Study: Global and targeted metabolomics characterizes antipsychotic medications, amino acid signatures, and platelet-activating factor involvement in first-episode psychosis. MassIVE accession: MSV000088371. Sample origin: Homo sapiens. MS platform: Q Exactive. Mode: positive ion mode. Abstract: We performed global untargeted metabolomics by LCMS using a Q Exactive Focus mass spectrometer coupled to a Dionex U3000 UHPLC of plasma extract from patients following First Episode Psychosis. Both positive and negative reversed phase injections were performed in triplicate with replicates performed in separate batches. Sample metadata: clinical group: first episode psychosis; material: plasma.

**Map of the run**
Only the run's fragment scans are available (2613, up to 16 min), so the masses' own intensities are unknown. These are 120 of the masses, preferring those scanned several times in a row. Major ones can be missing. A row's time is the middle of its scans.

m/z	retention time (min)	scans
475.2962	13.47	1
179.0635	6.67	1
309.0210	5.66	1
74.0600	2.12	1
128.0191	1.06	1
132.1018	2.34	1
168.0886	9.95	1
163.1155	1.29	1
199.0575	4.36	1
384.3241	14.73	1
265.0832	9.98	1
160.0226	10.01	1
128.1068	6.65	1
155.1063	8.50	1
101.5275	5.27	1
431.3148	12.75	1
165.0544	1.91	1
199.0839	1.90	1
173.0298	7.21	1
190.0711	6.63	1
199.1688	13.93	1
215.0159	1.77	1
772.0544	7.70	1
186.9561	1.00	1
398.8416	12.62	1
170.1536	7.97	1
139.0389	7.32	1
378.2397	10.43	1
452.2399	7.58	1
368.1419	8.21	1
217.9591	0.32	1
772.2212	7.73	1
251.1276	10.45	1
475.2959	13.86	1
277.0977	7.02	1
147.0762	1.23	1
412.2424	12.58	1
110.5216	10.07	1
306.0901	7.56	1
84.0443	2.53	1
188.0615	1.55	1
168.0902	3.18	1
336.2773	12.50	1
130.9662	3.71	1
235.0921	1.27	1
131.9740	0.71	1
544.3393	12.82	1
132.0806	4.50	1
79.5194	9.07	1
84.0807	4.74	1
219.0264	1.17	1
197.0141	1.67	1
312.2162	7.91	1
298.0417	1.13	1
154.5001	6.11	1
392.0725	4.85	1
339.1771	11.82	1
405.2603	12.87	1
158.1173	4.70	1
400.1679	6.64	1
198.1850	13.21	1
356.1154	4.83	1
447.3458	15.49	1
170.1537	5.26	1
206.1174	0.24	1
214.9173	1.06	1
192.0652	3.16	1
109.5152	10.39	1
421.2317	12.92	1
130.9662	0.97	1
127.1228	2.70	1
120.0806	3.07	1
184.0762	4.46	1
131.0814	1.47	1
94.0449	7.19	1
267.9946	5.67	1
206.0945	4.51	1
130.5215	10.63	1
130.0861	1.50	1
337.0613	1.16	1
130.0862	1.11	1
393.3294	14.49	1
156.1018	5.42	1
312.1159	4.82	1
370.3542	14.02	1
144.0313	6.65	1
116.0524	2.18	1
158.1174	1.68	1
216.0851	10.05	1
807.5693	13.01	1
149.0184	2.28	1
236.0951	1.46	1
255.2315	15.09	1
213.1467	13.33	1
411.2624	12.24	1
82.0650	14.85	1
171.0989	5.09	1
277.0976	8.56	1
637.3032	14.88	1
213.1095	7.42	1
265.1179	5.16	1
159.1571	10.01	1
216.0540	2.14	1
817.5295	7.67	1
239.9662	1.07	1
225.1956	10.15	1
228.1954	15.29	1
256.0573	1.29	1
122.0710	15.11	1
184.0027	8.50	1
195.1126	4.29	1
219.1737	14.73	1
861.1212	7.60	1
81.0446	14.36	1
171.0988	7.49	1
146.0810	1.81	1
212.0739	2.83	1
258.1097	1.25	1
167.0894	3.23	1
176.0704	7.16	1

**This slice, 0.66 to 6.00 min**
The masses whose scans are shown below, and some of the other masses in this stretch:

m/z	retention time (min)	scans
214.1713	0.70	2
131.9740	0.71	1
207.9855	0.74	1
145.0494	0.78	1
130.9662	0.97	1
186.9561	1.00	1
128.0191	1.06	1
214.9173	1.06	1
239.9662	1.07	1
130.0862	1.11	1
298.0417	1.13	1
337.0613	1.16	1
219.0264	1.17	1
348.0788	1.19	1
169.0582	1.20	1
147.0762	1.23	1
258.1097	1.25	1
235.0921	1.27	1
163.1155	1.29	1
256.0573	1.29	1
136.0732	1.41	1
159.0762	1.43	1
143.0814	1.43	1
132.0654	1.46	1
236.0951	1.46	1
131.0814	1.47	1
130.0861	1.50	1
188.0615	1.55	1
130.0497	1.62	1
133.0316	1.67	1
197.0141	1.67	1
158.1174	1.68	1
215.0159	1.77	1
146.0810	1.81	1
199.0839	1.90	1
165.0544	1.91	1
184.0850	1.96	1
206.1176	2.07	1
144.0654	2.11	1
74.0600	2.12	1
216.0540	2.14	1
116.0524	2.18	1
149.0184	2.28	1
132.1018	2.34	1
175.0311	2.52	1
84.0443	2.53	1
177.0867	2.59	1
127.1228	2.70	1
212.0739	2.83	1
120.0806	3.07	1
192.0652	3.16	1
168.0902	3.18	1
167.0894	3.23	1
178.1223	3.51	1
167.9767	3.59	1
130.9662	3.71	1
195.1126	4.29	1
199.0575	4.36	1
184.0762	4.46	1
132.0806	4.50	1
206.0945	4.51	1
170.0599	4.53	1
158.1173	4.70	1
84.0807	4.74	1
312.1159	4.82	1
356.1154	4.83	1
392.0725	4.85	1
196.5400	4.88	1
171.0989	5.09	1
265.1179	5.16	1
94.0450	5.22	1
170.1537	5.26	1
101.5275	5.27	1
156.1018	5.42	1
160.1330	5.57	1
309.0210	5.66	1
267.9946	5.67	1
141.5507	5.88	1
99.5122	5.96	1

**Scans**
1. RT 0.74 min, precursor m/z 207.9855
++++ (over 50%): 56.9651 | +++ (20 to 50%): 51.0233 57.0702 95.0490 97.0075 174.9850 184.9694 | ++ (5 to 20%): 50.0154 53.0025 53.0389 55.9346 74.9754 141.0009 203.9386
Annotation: No formula scored well. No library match.

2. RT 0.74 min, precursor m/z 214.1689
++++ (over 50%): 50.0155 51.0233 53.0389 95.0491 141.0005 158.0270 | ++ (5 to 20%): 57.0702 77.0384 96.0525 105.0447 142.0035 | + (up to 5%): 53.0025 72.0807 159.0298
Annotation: No formula scored well. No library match.

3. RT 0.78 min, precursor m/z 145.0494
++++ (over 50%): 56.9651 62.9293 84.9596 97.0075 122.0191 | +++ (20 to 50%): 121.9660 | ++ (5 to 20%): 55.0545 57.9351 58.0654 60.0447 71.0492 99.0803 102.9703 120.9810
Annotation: Tentative composition C6H9O4+. The call may need more than this one scan. Much of the strong signal is not assigned to this ion.

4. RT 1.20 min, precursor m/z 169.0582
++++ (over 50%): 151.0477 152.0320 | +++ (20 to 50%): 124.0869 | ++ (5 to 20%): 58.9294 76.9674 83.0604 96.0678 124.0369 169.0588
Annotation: Tentatively Glutamine, NC(=O)CCC(N)C(=O)O (C5H10N2O3, [M+Na]+). Confidence 0.66.
Annotated peaks: 83.0604 = C4H7N2+ (CH3NaO3 lost); 124.0369 = C4H7NNaO2+ (CH3NO lost); 151.0477 = C5H8N2NaO2+ (H2O lost); 152.0320 = C5H7NNaO3+ (NH3 lost); 169.0588 = precursor
Possible structures for C5H10N2O3 [M+Na]+ (probability): Glutamine, NC(=O)CCC(N)C(=O)O: 0.66; something else: 0.34

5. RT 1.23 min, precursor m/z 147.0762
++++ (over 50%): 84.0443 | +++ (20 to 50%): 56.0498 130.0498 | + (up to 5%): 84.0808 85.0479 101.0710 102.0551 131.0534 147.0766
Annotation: Elutes with scan 4, and the two masses fit one molecule, C5H10N2O3, as [M+Na]+ there and [M+H]+ here. C5H10N2O3, seen as [M+H]+; assigned to Glutamine, NC(=O)CCC(N)C(=O)O. Confidence 0.92.
Annotated peaks: 56.0498 = C3H6N+ (C2H5NO3 lost); 84.0443 = C4H6NO+ (CH5NO2 lost); 101.0710 = C4H9N2O+ (CH2O2 lost); 130.0498 = C5H8NO3+ (NH3 lost); 147.0766 = precursor
Possible structures for C5H10N2O3 [M+H]+ (probability): Glutamine, NC(=O)CCC(N)C(=O)O: 0.92; something else: 0.08

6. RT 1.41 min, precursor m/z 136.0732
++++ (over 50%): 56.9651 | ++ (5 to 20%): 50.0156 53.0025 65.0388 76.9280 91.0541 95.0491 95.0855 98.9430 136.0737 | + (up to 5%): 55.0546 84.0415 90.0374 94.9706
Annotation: Reads as inorganic or metal-containing ion. A better scan would help confirm this. Confidence 0.74.

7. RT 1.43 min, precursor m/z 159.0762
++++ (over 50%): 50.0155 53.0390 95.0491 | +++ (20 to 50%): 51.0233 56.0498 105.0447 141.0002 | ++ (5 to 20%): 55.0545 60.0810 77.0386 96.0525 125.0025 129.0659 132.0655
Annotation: Ion formula C6H11N2O3+; adduct and structure open. This ion alone may not settle the call. Confidence 0.91.
Annotated peaks: 50.0155 = C4H2+•; 51.0233 = C4H3+; 53.0390 = C4H5+; 55.0545 = C4H7+; 56.0498 = C3H6N+; 60.0810 = C3H10N+ (C3HNO3 lost); 105.0447 = C6H5N2+ (3 H2O lost); 129.0659 = C5H9N2O2+ (CH2O lost); 132.0655 = C5H10NO3+ (HCN lost)

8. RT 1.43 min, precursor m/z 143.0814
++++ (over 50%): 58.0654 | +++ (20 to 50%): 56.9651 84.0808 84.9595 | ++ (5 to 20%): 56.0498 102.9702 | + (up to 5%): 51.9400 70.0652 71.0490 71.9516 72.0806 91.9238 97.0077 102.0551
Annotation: Tentative composition C6H11N2O2+. Confidence 0.90.
Annotated peaks: 56.0498 = C3H6N+ (C3H5NO2 lost); 58.0654 = C3H8N+ (C3H3NO2 lost); 70.0652 = C4H8N+ (C2H3NO2 lost); 84.0808 = C5H10N+ (CHNO2 lost)

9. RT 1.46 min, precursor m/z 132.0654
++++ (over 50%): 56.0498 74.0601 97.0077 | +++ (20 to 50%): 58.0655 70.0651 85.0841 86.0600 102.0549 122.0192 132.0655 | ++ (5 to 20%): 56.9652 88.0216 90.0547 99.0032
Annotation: Ion C5H10NO3+, likely [M+H]+ of C5H9NO3; structure open. A better scan would help confirm this. Confidence 0.92.
Annotated peaks: 56.0498 = C3H6N+ (C2H4O3 lost); 58.0655 = C3H8N+ (C2H2O3 lost); 70.0651 = C4H8N+ (CH2O3 lost); 74.0601 = C3H8NO+ (C2H2O2 lost); 86.0600 = C4H8NO+ (CH2O2 lost); 90.0547 = C3H8NO2+ (C2H2O lost); 102.0549 = C4H8NO2+ (CH2O lost); 132.0655 = precursor
Possible structures for C5H9NO3 [M+H]+ (probability): 4-hydroxyproline, O=C(O)C1CC(O)CN1: 0.29; N-acetylalanine, CC(=O)NC(C)C(=O)O: 0.10; something else: 0.61

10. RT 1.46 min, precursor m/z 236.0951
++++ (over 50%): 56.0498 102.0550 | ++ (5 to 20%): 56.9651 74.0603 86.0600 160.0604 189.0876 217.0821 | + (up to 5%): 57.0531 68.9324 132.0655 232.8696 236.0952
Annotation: Tentatively Ethylenediaminetriacetic acid, O=C(O)CNCCN(CC(=O)O)CC(=O)O (C8H14N2O6, [M+H]+). Confidence 0.65. Likely class: Carboxylic acids and derivatives. The selected precursor is its M+1 isotope peak.

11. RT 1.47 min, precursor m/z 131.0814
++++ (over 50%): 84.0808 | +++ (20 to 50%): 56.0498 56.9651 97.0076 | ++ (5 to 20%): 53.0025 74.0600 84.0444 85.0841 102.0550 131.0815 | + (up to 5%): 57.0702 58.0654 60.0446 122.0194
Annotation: Ion formula C5H11N2O2+; adduct and structure open.

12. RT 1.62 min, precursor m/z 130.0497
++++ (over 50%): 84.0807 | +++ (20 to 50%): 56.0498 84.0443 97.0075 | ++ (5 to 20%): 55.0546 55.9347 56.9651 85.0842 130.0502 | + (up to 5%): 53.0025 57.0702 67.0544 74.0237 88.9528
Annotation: Tentative composition C5H8NO3+. Much of the strong signal is not assigned to this ion.

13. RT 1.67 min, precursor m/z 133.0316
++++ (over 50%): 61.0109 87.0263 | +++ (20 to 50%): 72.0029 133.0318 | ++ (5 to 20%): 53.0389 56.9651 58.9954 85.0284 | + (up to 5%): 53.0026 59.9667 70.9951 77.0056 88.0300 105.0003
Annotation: Ion C5H9O2S+, likely [M+H]+ of C5H8O2S; structure open. A better scan would help confirm this. Confidence 0.87.
Annotated peaks: 53.0389 = C4H5+ (CH4O2S lost); 58.9954 = C2H3S+ (C3H6O2 lost); 61.0109 = C2H5S+ (C3H4O2 lost); 70.9951 = C3H3S+ (C2H6O2 lost); 85.0284 = C4H5O2+ (CH4S lost); 87.0263 = C4H7S+ (CH2O2 lost); 105.0003 = C3H5O2S+ (C2H4 lost); 133.0318 = precursor
Possible structures for C5H8O2S [M+H]+ (probability): 3-methylsulfanyloxolan-2-one, CSC1CCOC1=O: 0.38; something else: 0.62

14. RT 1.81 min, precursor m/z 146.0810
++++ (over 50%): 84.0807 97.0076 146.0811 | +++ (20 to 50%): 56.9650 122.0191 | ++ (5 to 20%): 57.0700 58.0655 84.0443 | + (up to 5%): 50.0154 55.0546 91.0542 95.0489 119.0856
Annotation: Tentative composition C6H12NO3+. This ion alone may not settle the call.

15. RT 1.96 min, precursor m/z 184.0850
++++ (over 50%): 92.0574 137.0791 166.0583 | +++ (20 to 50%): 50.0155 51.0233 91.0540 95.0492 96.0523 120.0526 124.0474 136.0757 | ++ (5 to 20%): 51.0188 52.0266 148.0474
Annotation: Low-mass fragments fit 91.0540 C7H7+, 51.0233 C4H3+. No formula scored well. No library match.

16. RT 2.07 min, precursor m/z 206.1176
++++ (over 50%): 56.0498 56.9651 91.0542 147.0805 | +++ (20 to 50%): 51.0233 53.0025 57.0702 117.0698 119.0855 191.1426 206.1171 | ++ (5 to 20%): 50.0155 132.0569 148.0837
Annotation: Ion formula C12H16NO2+; adduct and structure open. Confidence 0.98.
Annotated peaks: 51.0233 = C4H3+; 53.0025 = C3HO+; 56.0498 = C3H6N+; 57.0702 = C4H9+; 91.0542 = C7H7+; 117.0698 = C9H9+ (C3H7NO2 lost); 119.0855 = C9H11+ (C3H5NO2 lost); 132.0569 = C9H8O+•; 147.0805 = C10H11O+ (C2H5NO lost); 206.1171 = precursor

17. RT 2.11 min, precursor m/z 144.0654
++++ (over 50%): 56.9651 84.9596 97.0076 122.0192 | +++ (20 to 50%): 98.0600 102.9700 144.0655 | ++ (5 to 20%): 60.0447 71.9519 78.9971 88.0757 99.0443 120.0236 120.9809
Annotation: Tentative composition C6H10NO3+. The call may need more than this one scan. Much of the strong signal is not assigned to this ion.

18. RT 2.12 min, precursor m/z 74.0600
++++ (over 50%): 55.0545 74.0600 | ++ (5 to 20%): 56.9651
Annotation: Tentative composition C3H8NO+.

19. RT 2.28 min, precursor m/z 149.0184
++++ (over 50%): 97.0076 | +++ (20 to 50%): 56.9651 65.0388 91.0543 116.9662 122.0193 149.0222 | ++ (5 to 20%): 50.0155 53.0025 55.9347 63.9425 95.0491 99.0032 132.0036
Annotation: Reads as inorganic or metal-containing ion. A better scan would help confirm this. Confidence 0.78.

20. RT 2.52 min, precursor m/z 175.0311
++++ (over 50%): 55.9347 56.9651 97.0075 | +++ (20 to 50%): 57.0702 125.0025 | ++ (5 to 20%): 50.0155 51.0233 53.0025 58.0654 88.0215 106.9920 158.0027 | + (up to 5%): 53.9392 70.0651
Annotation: No formula scored well. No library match.

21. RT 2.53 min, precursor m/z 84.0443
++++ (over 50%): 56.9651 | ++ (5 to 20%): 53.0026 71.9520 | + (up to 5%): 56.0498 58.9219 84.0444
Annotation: Ion formula C4H6NO+; adduct and structure open. May be an in-source fragment. Much of the strong signal is not assigned to this ion.

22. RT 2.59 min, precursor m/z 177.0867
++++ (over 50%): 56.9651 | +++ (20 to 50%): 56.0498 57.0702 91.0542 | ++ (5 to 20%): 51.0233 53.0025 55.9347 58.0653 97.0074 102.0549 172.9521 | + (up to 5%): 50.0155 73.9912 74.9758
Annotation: Tentative composition C6H13N2O4+. Much of the strong signal is not assigned to this ion.

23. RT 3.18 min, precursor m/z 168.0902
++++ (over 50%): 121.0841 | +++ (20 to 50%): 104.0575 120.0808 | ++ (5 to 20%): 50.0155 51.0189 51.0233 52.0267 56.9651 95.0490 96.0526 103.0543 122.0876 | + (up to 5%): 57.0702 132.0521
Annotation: Low-mass fragments fit 120.0808 C8H10N+, 103.0543 C8H7+. No formula scored well. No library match.

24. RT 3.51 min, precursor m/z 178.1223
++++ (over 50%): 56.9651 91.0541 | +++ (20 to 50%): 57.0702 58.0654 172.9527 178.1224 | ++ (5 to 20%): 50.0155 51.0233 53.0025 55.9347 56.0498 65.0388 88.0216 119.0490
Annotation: Ion formula C11H16NO+; adduct and structure open. Confidence 0.93.
Annotated peaks: 50.0155 = C4H2+•; 51.0233 = C4H3+; 53.0025 = C3HO+; 56.0498 = C3H6N+; 57.0702 = C4H9+; 58.0654 = C3H8N+; 65.0388 = C5H5+; 91.0541 = C7H7+ (C4H9NO lost); 119.0490 = C8H7O+ (C3H9N lost); 178.1224 = precursor

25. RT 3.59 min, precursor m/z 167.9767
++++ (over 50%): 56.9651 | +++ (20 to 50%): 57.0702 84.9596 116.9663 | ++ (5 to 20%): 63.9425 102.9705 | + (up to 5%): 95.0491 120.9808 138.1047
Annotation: Reads as inorganic or metal-containing ion. Confidence 0.80.

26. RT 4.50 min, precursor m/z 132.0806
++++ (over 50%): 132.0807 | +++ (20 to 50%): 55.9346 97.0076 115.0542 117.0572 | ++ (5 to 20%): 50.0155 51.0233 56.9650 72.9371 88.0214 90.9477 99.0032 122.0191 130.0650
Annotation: Ion formula C9H10N+; adduct and structure open.

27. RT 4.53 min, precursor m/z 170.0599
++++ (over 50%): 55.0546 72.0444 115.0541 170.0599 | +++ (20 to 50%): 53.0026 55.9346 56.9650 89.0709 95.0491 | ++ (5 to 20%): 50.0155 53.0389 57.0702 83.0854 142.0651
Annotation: Ion formula C11H8NO+; adduct and structure open. May be an in-source fragment.

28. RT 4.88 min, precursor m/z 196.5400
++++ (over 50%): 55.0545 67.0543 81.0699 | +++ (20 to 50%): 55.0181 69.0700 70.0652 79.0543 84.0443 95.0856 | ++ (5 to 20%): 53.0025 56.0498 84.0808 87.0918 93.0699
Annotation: No formula scored well. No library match.

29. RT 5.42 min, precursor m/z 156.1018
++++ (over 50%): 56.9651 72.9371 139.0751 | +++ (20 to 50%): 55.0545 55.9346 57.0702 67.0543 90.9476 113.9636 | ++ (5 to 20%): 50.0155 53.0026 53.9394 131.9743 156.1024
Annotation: Ion formula C8H14NO2+; adduct and structure open. A better scan would help confirm this. Much of the strong signal is not assigned to this ion.

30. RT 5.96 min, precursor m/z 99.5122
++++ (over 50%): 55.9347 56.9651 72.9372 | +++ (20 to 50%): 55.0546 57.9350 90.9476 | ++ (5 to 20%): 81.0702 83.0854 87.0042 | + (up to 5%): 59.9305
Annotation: No formula scored well. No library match.

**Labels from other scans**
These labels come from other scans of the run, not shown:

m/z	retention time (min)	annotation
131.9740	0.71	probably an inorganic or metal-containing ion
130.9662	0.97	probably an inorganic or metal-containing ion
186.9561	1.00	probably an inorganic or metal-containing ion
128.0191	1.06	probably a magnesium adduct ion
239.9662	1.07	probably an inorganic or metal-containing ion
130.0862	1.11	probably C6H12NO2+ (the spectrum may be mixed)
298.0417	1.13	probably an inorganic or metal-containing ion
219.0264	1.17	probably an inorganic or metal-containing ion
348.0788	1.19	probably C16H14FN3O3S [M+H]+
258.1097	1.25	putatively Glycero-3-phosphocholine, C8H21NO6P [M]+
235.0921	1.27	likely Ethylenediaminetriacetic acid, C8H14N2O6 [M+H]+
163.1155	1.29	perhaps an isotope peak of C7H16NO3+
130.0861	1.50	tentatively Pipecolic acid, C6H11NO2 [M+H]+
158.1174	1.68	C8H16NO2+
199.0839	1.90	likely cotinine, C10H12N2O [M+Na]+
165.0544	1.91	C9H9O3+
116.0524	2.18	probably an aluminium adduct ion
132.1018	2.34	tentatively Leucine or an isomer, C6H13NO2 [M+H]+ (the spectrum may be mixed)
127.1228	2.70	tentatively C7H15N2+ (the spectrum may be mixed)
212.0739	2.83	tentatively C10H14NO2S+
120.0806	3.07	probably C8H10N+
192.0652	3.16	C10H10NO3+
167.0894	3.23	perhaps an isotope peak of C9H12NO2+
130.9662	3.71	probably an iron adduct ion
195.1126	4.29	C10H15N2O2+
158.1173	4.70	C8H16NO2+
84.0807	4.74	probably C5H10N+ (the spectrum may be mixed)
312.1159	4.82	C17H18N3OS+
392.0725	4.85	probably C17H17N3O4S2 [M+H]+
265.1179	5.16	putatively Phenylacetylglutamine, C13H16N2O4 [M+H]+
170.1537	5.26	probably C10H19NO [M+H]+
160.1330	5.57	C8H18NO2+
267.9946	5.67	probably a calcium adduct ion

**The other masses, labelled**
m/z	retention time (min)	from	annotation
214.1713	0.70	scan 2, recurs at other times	unlabelled (perhaps background, or a peak's tail)
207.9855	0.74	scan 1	unlabelled
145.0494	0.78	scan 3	tentatively C6H9O4+ (the spectrum may be mixed)
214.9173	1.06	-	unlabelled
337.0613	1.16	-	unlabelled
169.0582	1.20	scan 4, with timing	probably [M+Na]+ of the molecule that gives 147.0762 (Glutamine)
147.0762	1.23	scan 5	Glutamine, C5H10N2O3 [M+H]+
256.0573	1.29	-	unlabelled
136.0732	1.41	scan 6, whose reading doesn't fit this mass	unlabelled
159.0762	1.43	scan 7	probably C6H11N2O3+
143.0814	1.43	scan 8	tentatively C6H11N2O2+
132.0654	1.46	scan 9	probably C5H9NO3 [M+H]+
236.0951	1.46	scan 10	perhaps an isotope peak of C8H15N2O6+
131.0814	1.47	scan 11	probably C5H11N2O2+
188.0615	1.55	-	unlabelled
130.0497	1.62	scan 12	tentatively C5H8NO3+ (the spectrum may be mixed)
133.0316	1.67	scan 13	probably C5H8O2S [M+H]+
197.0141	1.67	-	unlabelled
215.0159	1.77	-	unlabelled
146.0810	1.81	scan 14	tentatively C6H12NO3+
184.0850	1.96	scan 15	unlabelled
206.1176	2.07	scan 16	C12H16NO2+
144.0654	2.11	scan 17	tentatively C6H10NO3+ (the spectrum may be mixed)
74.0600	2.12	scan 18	tentatively C3H8NO+
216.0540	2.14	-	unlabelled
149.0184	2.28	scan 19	probably an inorganic or metal-containing ion
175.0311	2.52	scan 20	unlabelled
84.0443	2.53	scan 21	probably C4H6NO+ (the spectrum may be mixed)
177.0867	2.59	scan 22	tentatively C6H13N2O4+ (the spectrum may be mixed)
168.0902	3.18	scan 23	unlabelled
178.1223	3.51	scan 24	C11H16NO+
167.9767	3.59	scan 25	probably an inorganic or metal-containing ion
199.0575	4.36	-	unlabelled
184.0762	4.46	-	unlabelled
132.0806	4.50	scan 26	probably C9H10N+
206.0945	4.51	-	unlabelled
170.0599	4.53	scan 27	probably C11H8NO+
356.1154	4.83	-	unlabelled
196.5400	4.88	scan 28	unlabelled
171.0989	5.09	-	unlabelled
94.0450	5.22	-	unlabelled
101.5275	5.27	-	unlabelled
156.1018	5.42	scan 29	probably C8H14NO2+ (the spectrum may be mixed)
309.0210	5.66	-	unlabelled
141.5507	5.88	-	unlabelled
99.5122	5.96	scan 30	unlabelled

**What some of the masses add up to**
- At 1.23 min, 2 masses probably come from one molecule, Glutamine (C5H10N2O3): 147.0762 [M+H]+ and 169.0582 [M+Na]+.